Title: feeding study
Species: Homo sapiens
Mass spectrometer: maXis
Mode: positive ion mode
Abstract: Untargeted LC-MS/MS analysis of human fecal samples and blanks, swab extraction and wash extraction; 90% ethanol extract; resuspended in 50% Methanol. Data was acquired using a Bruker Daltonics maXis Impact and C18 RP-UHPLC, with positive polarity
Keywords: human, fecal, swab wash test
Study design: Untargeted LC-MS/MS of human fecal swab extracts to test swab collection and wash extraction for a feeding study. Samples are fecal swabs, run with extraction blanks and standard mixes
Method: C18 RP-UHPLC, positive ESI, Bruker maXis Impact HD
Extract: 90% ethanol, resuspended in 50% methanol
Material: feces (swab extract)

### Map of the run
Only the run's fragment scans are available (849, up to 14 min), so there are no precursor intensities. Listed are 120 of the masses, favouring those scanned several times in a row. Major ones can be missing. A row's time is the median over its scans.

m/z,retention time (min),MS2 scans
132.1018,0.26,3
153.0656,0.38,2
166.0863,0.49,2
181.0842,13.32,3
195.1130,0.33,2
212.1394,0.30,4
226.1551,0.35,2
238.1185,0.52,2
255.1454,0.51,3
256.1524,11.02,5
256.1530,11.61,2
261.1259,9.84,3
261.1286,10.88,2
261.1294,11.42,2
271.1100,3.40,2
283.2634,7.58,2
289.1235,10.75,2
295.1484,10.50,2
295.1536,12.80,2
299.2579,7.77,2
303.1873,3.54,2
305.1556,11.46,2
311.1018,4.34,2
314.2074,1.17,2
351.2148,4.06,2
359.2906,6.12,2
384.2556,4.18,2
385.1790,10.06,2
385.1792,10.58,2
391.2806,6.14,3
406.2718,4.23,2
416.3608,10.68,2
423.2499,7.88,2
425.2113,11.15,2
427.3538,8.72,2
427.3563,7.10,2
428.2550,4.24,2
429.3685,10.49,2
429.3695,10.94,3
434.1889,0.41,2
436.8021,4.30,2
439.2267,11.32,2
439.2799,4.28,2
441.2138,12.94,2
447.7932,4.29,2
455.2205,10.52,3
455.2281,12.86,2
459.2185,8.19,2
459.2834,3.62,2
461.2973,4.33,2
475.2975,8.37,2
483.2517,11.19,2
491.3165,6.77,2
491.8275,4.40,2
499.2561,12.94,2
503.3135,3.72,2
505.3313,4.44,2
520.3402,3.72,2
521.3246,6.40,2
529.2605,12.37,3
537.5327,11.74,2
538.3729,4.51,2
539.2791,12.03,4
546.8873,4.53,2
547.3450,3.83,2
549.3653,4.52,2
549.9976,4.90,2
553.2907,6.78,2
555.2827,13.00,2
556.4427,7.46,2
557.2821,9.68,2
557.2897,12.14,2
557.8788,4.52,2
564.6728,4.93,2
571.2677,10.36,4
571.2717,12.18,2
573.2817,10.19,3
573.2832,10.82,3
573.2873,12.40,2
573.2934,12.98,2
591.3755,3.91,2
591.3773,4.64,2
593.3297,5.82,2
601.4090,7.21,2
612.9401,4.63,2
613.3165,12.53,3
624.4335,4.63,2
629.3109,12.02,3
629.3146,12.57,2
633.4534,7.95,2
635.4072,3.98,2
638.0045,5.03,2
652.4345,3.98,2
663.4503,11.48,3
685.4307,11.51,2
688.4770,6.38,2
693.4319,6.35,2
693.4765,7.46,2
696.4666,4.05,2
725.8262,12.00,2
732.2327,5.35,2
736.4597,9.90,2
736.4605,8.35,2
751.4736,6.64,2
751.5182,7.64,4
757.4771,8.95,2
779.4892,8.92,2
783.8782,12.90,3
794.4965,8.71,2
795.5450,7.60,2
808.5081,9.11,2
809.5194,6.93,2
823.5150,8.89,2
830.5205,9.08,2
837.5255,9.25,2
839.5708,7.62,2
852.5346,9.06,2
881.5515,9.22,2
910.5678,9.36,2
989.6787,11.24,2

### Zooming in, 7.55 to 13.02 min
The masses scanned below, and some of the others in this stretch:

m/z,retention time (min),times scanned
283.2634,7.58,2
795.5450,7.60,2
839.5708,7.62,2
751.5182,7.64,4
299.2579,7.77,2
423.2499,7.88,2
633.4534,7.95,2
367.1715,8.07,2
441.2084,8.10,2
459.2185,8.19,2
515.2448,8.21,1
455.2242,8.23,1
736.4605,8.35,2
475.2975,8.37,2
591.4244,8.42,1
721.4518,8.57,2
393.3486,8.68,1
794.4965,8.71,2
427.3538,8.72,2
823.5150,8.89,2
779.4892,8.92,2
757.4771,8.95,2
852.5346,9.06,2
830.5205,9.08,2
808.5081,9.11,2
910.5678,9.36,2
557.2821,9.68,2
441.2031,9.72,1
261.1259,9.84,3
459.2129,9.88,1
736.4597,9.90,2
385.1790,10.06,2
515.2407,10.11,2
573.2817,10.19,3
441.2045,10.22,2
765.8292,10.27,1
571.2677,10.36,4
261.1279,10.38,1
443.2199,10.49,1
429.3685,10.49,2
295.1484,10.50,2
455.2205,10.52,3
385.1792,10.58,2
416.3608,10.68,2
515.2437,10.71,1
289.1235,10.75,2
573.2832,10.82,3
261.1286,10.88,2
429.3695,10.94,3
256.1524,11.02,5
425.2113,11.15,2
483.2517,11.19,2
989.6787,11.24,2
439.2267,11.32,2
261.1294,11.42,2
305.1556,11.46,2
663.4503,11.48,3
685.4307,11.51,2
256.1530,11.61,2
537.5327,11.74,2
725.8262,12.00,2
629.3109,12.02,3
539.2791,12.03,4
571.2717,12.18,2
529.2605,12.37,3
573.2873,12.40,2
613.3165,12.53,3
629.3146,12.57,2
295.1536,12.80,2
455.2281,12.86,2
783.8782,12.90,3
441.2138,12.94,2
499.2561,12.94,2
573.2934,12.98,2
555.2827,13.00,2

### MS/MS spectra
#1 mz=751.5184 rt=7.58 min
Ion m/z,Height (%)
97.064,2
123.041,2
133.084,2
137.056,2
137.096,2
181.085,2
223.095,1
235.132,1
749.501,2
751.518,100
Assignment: Ion formula probably C37H76NaO13+. Another ion of the same compound would help confirm this.
Peaks:
- 751.518 = precursor
- 137.096 = C9H13O+
- 97.064 = C6H9O+

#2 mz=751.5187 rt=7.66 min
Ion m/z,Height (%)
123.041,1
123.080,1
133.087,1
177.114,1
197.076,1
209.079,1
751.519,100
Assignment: Ion formula probably C37H76NaO13+. Another ion of the same compound would help confirm this.
Peaks:
- 751.519 = precursor
- 177.114 = C8H17O4+
- 133.087 = C6H13O3+
- 123.080 = C8H11O+

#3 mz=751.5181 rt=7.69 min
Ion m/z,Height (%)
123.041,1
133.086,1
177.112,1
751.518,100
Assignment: Ion formula probably C37H76NaO13+. Another ion of the same compound would help confirm this.
Peaks:
- 751.518 = precursor
- 177.112 = C8H17O4+
- 133.086 = C6H13O3+

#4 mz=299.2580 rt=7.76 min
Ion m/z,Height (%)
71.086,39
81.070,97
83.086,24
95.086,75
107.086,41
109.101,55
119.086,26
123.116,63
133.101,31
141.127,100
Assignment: [M+H]+ of C18H34O3; best candidate, uncertain: 10-Oxooctadecanoic acid, CCCCCCCCC(=O)CCCCCCCCC(=O)O. Class: Fatty Acyls.
Peaks:
- 141.127 = C9H17O+
- 133.101 = C10H13+
- 123.116 = C9H15+
- 119.086 = C9H11+
- 109.101 = C8H13+
- 107.086 = C8H11+
- 95.086 = C7H11+
- 83.086 = C6H11+
- 81.070 = C6H9+
- 71.086 = C5H11+
Chance of each structure for C18H34O3 [M+H]+:
- 10-Oxooctadecanoic acid, CCCCCCCCC(=O)CCCCCCCCC(=O)O: 65%
- something else: 35%

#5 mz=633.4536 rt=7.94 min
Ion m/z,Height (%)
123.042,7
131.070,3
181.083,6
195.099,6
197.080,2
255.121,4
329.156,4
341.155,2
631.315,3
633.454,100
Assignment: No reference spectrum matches. No confident formula.

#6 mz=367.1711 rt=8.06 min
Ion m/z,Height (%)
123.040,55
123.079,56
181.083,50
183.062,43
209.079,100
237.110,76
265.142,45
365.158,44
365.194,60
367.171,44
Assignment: Ion formula probably C19H23N6S+. This scan alone may not settle the call.

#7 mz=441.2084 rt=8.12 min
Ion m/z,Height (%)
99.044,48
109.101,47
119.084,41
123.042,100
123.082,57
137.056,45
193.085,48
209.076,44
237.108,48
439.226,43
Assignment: Ion C20H34NaO9+, likely [M+Na]+ of C20H34O9; structure open. This scan alone may not settle the call.
Peaks:
- 237.108 = C11H18NaO4+
- 209.076 = C9H14NaO4+
- 137.056 = C6H10NaO2+
- 123.082 = C8H11O+
- 123.042 = C5H8NaO2+
- 109.101 = C8H13+
- 99.044 = C5H7O2+

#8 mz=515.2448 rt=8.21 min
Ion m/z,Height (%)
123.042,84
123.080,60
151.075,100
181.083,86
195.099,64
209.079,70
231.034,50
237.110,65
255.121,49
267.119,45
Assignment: Ion formula probably C21H35N6O9+. The call may need more than this one scan.
Peaks:
- 151.075 = C9H11O2+
- 123.080 = C8H11O+

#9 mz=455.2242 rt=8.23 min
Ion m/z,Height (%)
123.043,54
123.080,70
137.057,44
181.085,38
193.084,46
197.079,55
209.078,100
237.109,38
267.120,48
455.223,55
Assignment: Ion C21H36NaO9+, likely [M+Na]+ of C21H36O9; structure open. This scan alone may not settle the call.
Peaks:
- 455.223 = precursor
- 237.109 = C11H18NaO4+
- 209.078 = C9H14NaO4+
- 137.057 = C6H10NaO2+
- 123.080 = C8H11O+
- 123.043 = C7H7O2+

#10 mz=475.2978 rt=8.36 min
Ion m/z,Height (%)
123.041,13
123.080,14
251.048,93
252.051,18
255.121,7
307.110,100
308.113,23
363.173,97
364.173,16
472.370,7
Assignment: [M+H]+ of C28H43O4P; best candidate, uncertain: bis(2,4-ditert-butylphenyl) hydrogen phosphate, CC(C)(C)c1ccc(OP(=O)(O)Oc2ccc(C(C)(C)C)cc2C(C)(C)C)c(C(C)(C)C)c1.
Peaks:
- 363.173 = C20H28O4P+
- 307.110 = C16H20O4P+
- 123.080 = C8H11O+
Chance of each structure for C28H43O4P [M+H]+:
- bis(2,4-ditert-butylphenyl) hydrogen phosphate, CC(C)(C)c1ccc(OP(=O)(O)Oc2ccc(C(C)(C)C)cc2C(C)(C)C)c(C(C)(C)C)c1: 68%
- something else: 32%

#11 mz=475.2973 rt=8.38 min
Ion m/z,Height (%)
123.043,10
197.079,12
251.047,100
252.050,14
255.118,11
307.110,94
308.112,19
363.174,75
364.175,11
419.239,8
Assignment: [M+H]+ of C28H43O4P; best candidate, uncertain: bis(2,4-ditert-butylphenyl) hydrogen phosphate, CC(C)(C)c1ccc(OP(=O)(O)Oc2ccc(C(C)(C)C)cc2C(C)(C)C)c(C(C)(C)C)c1.
Peaks:
- 363.174 = C20H28O4P+
- 307.110 = C16H20O4P+
- 255.118 = C20H15+
Chance of each structure for C28H43O4P [M+H]+:
- bis(2,4-ditert-butylphenyl) hydrogen phosphate, CC(C)(C)c1ccc(OP(=O)(O)Oc2ccc(C(C)(C)C)cc2C(C)(C)C)c(C(C)(C)C)c1: 67%
- something else: 33%

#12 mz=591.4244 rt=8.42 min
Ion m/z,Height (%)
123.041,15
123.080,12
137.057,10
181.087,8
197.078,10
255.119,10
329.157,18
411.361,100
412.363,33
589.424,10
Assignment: Ion formula probably C35H59O7+.
Peaks:
- 411.361 = C29H47O+
- 329.157 = C16H25O7+
- 181.087 = C10H13O3+
- 123.080 = C8H11O+

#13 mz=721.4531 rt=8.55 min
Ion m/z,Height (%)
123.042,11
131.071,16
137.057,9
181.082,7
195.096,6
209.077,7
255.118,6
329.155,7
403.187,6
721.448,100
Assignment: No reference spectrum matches. No confident formula.

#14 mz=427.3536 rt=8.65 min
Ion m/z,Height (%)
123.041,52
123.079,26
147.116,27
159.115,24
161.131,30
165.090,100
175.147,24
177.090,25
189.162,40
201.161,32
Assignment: Ion formula probably C29H47O2+. This scan alone may not settle the call.
Peaks:
- 189.162 = C14H21+
- 177.090 = C11H13O2+
- 175.147 = C13H19+
- 165.090 = C10H13O2+
- 161.131 = C12H17+
- 159.115 = C12H15+
- 147.116 = C11H15+
- 123.079 = C8H11O+
Chance of each structure for C29H46O2 [M+H]+:
- CC(C)=CCCC(C)=CCCC(C)CCCC1(C)CCc2c(C)c(O)c(C)c(C)c2O1: 8%
- Cc1c(C)c2c(c(C)c1O)CCC(C)(CCCC(C)CC=CC(C)C=CCC(C)C)O2: 3%
- something else: 89%

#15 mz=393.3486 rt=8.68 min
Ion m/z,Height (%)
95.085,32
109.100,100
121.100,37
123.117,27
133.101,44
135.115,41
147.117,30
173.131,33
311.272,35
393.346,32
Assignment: Ion formula probably C29H45+.
Peaks:
- 311.272 = C23H35+
- 173.131 = C13H17+
- 147.117 = C11H15+
- 135.115 = C10H15+
- 133.101 = C10H13+
- 123.117 = C9H15+
- 121.100 = C9H13+
- 109.100 = C8H13+
- 95.085 = C7H11+

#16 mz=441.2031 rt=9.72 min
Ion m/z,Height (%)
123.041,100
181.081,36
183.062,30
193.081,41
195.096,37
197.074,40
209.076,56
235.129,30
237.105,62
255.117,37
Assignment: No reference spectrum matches. No confident formula.

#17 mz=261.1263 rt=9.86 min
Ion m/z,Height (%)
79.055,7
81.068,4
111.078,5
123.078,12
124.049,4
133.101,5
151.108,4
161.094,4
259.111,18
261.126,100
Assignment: Ion formula probably C19H17O+. This scan alone may not settle the call.

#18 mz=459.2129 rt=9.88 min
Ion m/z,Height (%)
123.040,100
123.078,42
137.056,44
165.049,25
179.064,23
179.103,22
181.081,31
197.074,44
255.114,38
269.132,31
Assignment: Likely magnesium adduct ion: MgC16H38N3O8Cl+.

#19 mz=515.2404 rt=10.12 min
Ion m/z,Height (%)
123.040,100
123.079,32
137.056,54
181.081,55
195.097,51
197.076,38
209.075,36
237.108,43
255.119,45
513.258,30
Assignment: Ion formula probably C21H35N6O9+. The call may need more than this one scan.

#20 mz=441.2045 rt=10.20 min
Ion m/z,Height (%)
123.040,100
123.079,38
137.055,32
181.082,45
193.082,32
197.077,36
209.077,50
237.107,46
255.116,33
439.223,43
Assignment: Ion formula probably C20H34NaO9+. This scan alone may not settle the call.
Peaks:
- 237.107 = C11H18NaO4+
- 209.077 = C9H14NaO4+
- 197.077 = C8H14NaO4+
- 193.082 = C9H14NaO3+
- 181.082 = C8H14NaO3+
- 123.040 = C5H8NaO2+

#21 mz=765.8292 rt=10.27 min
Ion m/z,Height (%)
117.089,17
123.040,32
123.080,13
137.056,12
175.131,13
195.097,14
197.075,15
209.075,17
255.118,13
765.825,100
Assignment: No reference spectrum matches. No confident formula.

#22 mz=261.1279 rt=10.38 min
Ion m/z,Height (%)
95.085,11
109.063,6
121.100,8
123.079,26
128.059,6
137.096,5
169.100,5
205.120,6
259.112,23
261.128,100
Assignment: Ion formula C19H17O+; adduct and structure open. This scan alone may not settle the call.

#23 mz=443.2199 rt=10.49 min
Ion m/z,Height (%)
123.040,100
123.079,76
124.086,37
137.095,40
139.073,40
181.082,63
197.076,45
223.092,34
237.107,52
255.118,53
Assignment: Ion C20H36NaO9+, likely [M+Na]+ of C20H36O9; structure open.
Peaks:
- 255.118 = C11H20NaO5+
- 237.107 = C11H18NaO4+
- 223.092 = C10H16NaO4+
- 181.082 = C8H14NaO3+
- 139.073 = C6H12NaO2+
- 123.040 = C5H8NaO2+

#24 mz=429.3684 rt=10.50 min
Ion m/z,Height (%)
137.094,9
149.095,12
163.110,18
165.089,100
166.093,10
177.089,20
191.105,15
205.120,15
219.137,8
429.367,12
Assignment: Ion formula probably C29H49O2+. This scan alone may not settle the call.
Peaks:
- 429.367 = precursor
- 219.137 = C14H19O2+
- 205.120 = C13H17O2+
- 191.105 = C12H15O2+
- 165.089 = C10H13O2+
- 163.110 = C11H15O+
- 149.095 = C10H13O+
- 137.094 = C9H13O+
Chance of each structure for C29H48O2 [M+H]+:
- C=C(C)CCCC(C)CCCC(C)CCCC1(C)CCc2c(C)c(O)c(C)c(C)c2O1: 28%
- something else: 72%

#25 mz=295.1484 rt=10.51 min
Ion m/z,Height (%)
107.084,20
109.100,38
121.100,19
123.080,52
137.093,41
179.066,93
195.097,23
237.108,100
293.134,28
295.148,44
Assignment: Ion formula probably C14H24NaO5+. This scan alone may not settle the call.
Peaks:
- 295.148 = precursor
- 237.108 = C11H18NaO4+
- 195.097 = C9H16NaO3+
- 179.066 = C8H12NaO3+
- 137.093 = C7H14NaO+
- 123.080 = C8H11O+

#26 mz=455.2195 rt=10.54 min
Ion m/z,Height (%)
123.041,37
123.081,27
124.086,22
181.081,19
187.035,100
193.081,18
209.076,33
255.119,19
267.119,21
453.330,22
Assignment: Ion formula probably C25H31N2O6+. The call may need more than this one scan.
Peaks:
- 209.076 = C6H13N2O6+
- 193.081 = C6H13N2O5+
- 187.035 = C6H7N2O5+
- 181.081 = C5H13N2O5+
- 123.081 = C8H11O+
- 123.041 = C2H7N2O4+
Chance of each structure for C25H30N2O6 [M+H]+:
- COc1cc(C=CC(=O)NCCCCCNC(=O)C=Cc2ccc(O)c(OC)c2)ccc1O (in silico): 11%
- something else: 89%

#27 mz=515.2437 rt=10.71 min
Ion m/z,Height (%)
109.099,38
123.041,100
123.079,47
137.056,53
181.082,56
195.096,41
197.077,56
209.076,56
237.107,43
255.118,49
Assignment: Ion formula probably C21H35N6O9+. The call may need more than this one scan.
Peaks:
- 209.076 = C6H13N2O6+

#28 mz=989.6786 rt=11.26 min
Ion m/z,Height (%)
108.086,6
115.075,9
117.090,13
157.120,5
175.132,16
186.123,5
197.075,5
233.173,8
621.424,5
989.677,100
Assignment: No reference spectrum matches. No confident formula.

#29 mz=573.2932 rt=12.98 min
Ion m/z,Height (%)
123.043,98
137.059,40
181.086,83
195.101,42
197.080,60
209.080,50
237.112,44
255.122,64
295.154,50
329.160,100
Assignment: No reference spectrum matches. Candidate ion formulas, none certain: C28H45O12+ 0.12.

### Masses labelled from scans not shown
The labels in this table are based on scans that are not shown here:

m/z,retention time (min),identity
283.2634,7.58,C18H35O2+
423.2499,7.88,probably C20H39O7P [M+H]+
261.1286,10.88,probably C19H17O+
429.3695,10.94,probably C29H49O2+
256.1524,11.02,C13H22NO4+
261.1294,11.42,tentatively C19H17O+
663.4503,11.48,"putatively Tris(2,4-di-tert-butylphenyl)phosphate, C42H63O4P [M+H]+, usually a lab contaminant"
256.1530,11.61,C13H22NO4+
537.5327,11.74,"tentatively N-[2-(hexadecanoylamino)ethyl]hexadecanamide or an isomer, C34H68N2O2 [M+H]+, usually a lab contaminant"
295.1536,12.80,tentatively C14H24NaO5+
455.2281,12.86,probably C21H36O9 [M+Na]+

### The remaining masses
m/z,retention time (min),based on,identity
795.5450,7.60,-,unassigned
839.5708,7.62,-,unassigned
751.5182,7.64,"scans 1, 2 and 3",tentatively C37H76NaO13+
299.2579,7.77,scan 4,"tentatively 10-Oxooctadecanoic acid, C18H34O3 [M+H]+"
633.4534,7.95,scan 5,unassigned
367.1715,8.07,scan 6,tentatively C19H23N6S+
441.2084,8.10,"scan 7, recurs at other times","probably C20H34O9 [M+Na]+ (perhaps background, or a peak's tail)"
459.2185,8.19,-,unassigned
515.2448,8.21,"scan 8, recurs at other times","tentatively C21H35N6O9+ (perhaps background, or a peak's tail)"
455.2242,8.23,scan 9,probably C21H36O9 [M+Na]+
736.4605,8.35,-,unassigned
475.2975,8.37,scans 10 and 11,"tentatively bis(2,4-ditert-butylphenyl) hydrogen phosphate, C28H43O4P [M+H]+, usually a lab contaminant"
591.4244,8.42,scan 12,tentatively C35H59O7+
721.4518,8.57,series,"likely a PEG-type polymer or detergent, in a series 44.026 Da apart in neutral mass"
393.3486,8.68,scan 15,tentatively C29H45+
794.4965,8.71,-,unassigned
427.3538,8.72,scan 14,tentatively C29H47O2+
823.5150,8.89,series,"likely a PEG-type polymer or detergent, in a series 44.026 Da apart in neutral mass"
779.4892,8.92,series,"likely a PEG-type polymer or detergent, in a series 44.026 Da apart in neutral mass"
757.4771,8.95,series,"likely a PEG-type polymer or detergent, in a series 44.026 Da apart in neutral mass"
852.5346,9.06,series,"likely a PEG-type polymer or detergent, in a series 44.026 Da apart in neutral mass"
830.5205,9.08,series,"likely a PEG-type polymer or detergent, in a series 44.026 Da apart in neutral mass"
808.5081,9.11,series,"likely a PEG-type polymer or detergent, in a series 44.026 Da apart in neutral mass"
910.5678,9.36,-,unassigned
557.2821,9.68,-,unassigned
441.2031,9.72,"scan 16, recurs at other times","unassigned (perhaps background, or a peak's tail)"
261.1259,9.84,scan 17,tentatively C19H17O+
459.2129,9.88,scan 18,probably a magnesium adduct ion
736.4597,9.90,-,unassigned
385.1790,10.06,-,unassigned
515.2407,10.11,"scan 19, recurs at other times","tentatively C21H35N6O9+ (perhaps background, or a peak's tail)"
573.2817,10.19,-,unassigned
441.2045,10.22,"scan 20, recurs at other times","tentatively C20H34NaO9+ (perhaps background, or a peak's tail)"
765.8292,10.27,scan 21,unassigned
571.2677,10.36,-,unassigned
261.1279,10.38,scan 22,probably C19H17O+
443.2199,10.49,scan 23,probably C20H36O9 [M+Na]+
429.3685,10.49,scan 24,tentatively C29H49O2+
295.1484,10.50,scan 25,tentatively C14H24NaO5+
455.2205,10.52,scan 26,tentatively C25H31N2O6+
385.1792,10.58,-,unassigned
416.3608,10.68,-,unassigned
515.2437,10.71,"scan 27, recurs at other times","tentatively C21H35N6O9+ (perhaps background, or a peak's tail)"
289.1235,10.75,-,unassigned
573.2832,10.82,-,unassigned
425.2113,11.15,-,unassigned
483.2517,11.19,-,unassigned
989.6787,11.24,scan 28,unassigned
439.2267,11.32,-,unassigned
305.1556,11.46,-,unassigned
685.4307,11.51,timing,"probably [M+Na]+ of the molecule that gives 663.4503 (putatively Tris(2,4-di-tert-butylphenyl)phosphate), usually a lab contaminant"
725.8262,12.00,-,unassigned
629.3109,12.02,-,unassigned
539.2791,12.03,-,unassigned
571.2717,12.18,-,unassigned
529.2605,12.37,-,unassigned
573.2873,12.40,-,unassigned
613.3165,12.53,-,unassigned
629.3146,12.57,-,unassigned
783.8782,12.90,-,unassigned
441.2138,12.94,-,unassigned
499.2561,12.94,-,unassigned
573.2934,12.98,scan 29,unassigned
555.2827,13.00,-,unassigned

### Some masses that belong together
- At 11.48 min, 2 masses probably come from one molecule, putatively Tris(2,4-di-tert-butylphenyl)phosphate (C42H63O4P), usually a lab contaminant: 663.4503 [M+H]+ and 685.4307 [M+Na]+.